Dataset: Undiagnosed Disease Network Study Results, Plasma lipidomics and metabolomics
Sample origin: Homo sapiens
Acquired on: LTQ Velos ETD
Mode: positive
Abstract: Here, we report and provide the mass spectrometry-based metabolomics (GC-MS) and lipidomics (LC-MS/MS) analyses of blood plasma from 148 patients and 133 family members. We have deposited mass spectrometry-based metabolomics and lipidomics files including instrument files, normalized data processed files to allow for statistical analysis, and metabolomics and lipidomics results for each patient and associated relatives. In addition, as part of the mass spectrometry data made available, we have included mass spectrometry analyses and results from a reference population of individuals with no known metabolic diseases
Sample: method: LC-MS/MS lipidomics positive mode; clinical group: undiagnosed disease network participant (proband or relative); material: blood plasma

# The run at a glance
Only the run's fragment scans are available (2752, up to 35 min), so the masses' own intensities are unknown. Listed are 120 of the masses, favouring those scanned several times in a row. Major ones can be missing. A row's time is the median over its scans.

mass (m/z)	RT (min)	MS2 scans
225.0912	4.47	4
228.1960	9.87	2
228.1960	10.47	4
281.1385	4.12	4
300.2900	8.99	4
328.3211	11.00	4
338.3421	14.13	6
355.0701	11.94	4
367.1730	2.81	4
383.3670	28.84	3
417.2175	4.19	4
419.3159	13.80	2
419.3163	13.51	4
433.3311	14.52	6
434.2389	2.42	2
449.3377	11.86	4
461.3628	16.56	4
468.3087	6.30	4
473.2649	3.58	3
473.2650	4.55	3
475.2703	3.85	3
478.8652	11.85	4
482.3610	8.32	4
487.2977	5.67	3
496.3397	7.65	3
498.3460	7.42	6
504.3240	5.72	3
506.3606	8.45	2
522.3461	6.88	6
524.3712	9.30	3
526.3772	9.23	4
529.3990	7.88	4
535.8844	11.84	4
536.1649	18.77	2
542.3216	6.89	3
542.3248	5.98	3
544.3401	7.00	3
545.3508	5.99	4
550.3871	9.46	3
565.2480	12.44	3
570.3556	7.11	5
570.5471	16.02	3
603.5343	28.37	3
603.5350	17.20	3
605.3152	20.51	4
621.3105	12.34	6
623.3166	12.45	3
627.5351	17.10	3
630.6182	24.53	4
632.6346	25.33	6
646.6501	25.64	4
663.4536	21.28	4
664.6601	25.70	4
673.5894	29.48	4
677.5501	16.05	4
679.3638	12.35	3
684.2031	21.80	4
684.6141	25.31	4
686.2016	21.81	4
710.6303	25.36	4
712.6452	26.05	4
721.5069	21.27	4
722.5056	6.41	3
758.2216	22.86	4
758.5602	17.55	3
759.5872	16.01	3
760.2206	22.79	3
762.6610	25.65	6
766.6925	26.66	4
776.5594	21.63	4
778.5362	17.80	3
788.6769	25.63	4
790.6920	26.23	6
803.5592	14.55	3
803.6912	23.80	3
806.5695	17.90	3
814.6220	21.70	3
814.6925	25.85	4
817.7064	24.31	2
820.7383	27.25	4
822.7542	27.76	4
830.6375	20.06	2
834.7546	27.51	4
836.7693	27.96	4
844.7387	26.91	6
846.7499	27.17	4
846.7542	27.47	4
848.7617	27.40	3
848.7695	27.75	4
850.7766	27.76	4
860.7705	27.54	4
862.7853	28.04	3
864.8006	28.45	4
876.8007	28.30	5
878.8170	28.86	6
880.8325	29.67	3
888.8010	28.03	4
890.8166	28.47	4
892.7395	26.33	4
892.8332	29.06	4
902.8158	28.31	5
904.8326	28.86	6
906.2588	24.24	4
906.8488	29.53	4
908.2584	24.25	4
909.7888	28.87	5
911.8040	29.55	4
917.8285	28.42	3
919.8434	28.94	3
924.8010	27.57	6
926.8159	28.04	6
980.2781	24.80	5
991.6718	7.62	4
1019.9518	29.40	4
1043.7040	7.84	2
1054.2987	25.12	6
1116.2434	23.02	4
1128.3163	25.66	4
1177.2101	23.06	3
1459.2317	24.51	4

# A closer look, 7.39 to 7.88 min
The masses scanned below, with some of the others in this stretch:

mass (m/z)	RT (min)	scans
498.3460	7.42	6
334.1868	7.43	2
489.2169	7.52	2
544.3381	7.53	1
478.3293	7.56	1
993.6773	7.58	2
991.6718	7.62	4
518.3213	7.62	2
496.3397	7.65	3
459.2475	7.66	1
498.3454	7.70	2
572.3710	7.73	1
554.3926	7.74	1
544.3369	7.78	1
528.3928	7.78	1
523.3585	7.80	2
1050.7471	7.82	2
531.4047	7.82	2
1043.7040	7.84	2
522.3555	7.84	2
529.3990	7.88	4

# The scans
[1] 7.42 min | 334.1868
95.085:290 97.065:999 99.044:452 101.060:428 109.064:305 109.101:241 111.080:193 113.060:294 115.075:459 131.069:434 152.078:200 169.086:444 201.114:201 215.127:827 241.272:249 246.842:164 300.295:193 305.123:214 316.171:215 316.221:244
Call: Ion C15H28NO7+, likely [M+NH4]+ of C15H24O7; structure open. This scan alone may not settle the call.
Peaks:
m/z 95.085 C7H11+
m/z 97.065 C6H9O+
m/z 99.044 C5H7O2+
m/z 101.060 C5H9O2+
m/z 109.064 C7H9O+
m/z 109.101 C8H13+
m/z 111.080 C7H11O+
m/z 113.060 C6H9O2+
m/z 115.075 C6H11O2+
m/z 169.086 C9H13O3+
m/z 215.127 C11H19O4+

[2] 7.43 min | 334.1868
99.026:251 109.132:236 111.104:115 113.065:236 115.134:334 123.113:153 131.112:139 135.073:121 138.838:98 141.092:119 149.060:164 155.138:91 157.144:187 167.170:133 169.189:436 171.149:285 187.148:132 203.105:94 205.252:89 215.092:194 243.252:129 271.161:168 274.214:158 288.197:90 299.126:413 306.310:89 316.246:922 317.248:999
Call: Ion formula probably C15H28NO7+. This scan alone may not settle the call.

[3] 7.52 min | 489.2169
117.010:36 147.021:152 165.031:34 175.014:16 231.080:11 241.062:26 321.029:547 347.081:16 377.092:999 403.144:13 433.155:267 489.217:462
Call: Candidate ion formulas, none certain: C28H35NaO4P+, score 0.10. Mass differences fit C4H8 to 433.155.

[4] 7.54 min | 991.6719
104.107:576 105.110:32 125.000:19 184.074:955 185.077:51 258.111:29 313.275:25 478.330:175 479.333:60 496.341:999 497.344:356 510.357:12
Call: Composition C48H101N2O14P2+; not identified further.
Peaks:
m/z 104.107 C5H14NO+
m/z 184.074 C5H15NO4P+

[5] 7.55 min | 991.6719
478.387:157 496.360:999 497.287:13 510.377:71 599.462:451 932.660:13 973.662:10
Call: Composition C48H101N2O14P2+; not identified further. This scan alone may not settle the call.

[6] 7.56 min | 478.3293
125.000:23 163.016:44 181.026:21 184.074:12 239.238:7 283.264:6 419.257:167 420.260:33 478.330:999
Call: Composition C24H49NO6P+; not identified further. Likely class: Glycerophospholipids.
Peaks:
m/z 125.000 C2H6O4P+
m/z 163.016 C5H8O4P+
m/z 181.026 C5H10O5P+
m/z 184.074 C5H15NO4P+
m/z 419.257 C21H40O6P+ loss of C3H9N
m/z 478.330 precursor

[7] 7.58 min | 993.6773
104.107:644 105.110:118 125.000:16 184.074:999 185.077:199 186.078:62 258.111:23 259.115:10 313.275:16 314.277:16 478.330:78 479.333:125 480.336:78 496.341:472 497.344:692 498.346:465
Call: Ion formula probably C48H101N2O14P2+. The selected precursor is its M+2 isotope peak.

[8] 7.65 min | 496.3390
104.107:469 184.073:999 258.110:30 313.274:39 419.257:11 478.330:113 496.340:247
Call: LPC 16:0, C24H50NO7P, [M+H]+; lysophosphatidylcholine by its class-specific fragments.
Peaks:
m/z 104.107 C5H14NO+
m/z 184.073 C5H15NO4P+
m/z 478.330 C24H49NO6P+ loss of H2O
m/z 496.340 precursor

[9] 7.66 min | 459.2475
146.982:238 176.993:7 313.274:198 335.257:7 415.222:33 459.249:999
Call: [M+Na]+ of C21H41O7P; a weak lead is C=COP(=O)(O)OCC(O)COC(=O)CCCCCCCCCCCCCCC or something close to it.
Peaks:
m/z 146.982 C2H5NaO4P+
m/z 313.274 C19H37O3+
m/z 415.222 C19H37NaO6P+ loss of C2H4O
m/z 459.249 precursor
Chance of each structure for C21H41O7P [M+Na]+:
C=COP(=O)(O)OCC(O)COC(=O)CCCCCCCCCCCCCCC 25%
CCCCCCCCCCCCCCCC(=O)OCC(O)COP1(=O)OCCO1 (in silico) 10%
not listed 65%

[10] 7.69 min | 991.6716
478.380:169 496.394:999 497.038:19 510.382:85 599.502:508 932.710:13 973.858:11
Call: Appears at about the same time as scan 8, and together they fit one molecule, C24H50NO7P, as [M+H]+ there and [2M+H]+ here. So this ion is probably C48H101N2O14P2+.

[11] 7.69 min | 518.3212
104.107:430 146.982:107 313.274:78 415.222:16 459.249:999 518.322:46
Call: Elutes with scan 8, and together they fit one molecule, C24H50NO7P, as [M+H]+ there and [M+Na]+ here. Probably LPC 16:0, C24H50NO7P, as [M+Na]+.
Peaks:
m/z 104.107 C5H14NO+
m/z 146.982 C2H5NaO4P+
m/z 313.274 C19H37O3+
m/z 459.249 C21H41NaO7P+ loss of C3H9N
m/z 518.322 precursor

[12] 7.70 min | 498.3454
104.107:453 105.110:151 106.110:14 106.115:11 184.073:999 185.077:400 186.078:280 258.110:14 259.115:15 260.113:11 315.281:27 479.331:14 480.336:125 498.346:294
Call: Ion formula probably C24H51NO7P+. The selected precursor is its M+2 isotope peak.

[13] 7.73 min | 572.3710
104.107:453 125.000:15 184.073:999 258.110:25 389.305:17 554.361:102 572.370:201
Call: [M+H]+ of LPC 22:4, C30H54NO7P (rule-based lipid annotation). The chain is known only by its carbons and double bonds.
Peaks:
m/z 104.107 C5H14NO+
m/z 184.073 C5H15NO4P+
m/z 554.361 C30H53NO6P+ loss of H2O
m/z 572.370 precursor

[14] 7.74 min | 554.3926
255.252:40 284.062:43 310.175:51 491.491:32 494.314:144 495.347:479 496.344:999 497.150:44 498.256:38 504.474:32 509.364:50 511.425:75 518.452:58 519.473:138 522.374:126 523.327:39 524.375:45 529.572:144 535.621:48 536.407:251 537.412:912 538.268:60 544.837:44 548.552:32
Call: Ion formula probably C26H57N3O7P+. This scan alone may not settle the call.

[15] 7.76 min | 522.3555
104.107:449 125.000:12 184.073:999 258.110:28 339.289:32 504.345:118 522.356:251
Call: Lipid: LPC 18:1 (C26H52NO7P, [M+H]+).
Peaks:
m/z 104.107 C5H14NO+
m/z 184.073 C5H15NO4P+
m/z 504.345 C26H51NO6P+ loss of H2O
m/z 522.356 precursor

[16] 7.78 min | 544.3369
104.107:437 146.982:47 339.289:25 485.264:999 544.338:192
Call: Elutes with scan 15, and the two masses fit one molecule, C26H52NO7P, as [M+H]+ there and [M+Na]+ here. So this ion is probably C26H52NNaO7P+.
Peaks:
m/z 104.107 C5H14NO+
m/z 146.982 C2H5NaO4P+
m/z 485.264 C23H43NaO7P+ loss of C3H9N
m/z 544.338 precursor

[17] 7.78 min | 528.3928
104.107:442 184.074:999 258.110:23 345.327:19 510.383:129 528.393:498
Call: Candidate ion formulas, none certain: C28H55N3O4P+, score 0.13. Mass differences fit H2O to 510.383. By mass alone: 104.107 C5H14NO+.

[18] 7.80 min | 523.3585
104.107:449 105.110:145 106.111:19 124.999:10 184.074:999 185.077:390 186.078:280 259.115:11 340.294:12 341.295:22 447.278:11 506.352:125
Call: Composition C26H53NO7P+; not identified further. The selected precursor is its M+1 isotope peak.

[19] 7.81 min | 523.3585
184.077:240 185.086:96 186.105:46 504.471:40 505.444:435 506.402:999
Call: Composition C26H53NO7P+; not identified further. The selected precursor is its M+1 isotope peak.

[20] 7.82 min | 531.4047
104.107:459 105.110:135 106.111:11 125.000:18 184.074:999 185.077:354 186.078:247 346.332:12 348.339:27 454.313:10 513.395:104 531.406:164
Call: Mass differences fit H2O to 513.395. By mass alone: 104.107 C5H14NO+.

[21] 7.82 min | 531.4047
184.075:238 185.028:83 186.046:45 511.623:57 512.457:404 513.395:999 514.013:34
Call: Ion formula probably C33H55O5+.
Peaks:
m/z 513.395 C33H53O4+ loss of H2O

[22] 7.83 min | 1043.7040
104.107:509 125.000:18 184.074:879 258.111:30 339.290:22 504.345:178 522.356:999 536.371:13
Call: Comes out with scan 15, and the two masses fit one molecule, C26H52NO7P, as [M+H]+ there and [2M+H]+ here. That would make the ion C52H105N2O14P2+.
Peaks:
m/z 104.107 C5H14NO+
m/z 184.074 C5H15NO4P+

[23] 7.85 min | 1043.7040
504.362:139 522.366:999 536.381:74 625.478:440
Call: Appears at about the same time as scan 15, and together they fit one molecule, C26H52NO7P, as [M+H]+ there and [2M+H]+ here. That would make the ion C52H105N2O14P2+.

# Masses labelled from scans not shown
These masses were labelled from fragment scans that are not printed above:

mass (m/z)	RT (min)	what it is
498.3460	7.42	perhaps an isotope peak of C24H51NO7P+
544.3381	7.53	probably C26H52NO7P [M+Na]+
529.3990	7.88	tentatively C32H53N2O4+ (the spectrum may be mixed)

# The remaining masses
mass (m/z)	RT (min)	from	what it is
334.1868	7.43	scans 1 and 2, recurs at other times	probably C15H24O7 [M+NH4]+ (perhaps background, or a peak's tail)
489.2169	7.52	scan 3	no label
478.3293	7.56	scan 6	C24H49NO6P+
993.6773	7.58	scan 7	perhaps an isotope peak of C48H101N2O14P2+
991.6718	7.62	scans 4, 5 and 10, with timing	probably [2M+H]+ of the molecule that gives 496.3397 (LPC 16:0)
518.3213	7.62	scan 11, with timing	probably [M+Na]+ of the molecule that gives 496.3397 (LPC 16:0)
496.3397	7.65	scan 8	LPC 16:0, C24H50NO7P [M+H]+
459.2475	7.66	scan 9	tentatively C=COP(=O)(O)OCC(O)COC(=O)CCCCCCCCCCCCCCC or an isomer, C21H41O7P [M+Na]+
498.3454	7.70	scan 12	perhaps an isotope peak of C24H51NO7P+
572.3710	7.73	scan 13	LPC 22:4, C30H54NO7P [M+H]+
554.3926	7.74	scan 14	tentatively C26H57N3O7P+
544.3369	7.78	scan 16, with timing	probably [M+Na]+ of the molecule that gives 522.3555 (LPC 18:1)
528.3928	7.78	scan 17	no label
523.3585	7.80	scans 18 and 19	perhaps an isotope peak of C26H53NO7P+
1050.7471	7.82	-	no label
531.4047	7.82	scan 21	tentatively C33H55O5+
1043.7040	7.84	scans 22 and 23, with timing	probably [2M+H]+ of the molecule that gives 522.3555 (LPC 18:1)
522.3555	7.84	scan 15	LPC 18:1, C26H52NO7P [M+H]+

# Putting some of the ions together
- At 7.65 min, 3 masses probably come from one molecule, LPC 16:0 (C24H50NO7P): 496.3397 [M+H]+, 518.3213 [M+Na]+ and 991.6718 [2M+H]+.
- At 7.84 min, 3 masses probably come from one molecule, LPC 18:1 (C26H52NO7P): 522.3555 [M+H]+, 544.3369 [M+Na]+ and 1043.7040 [2M+H]+.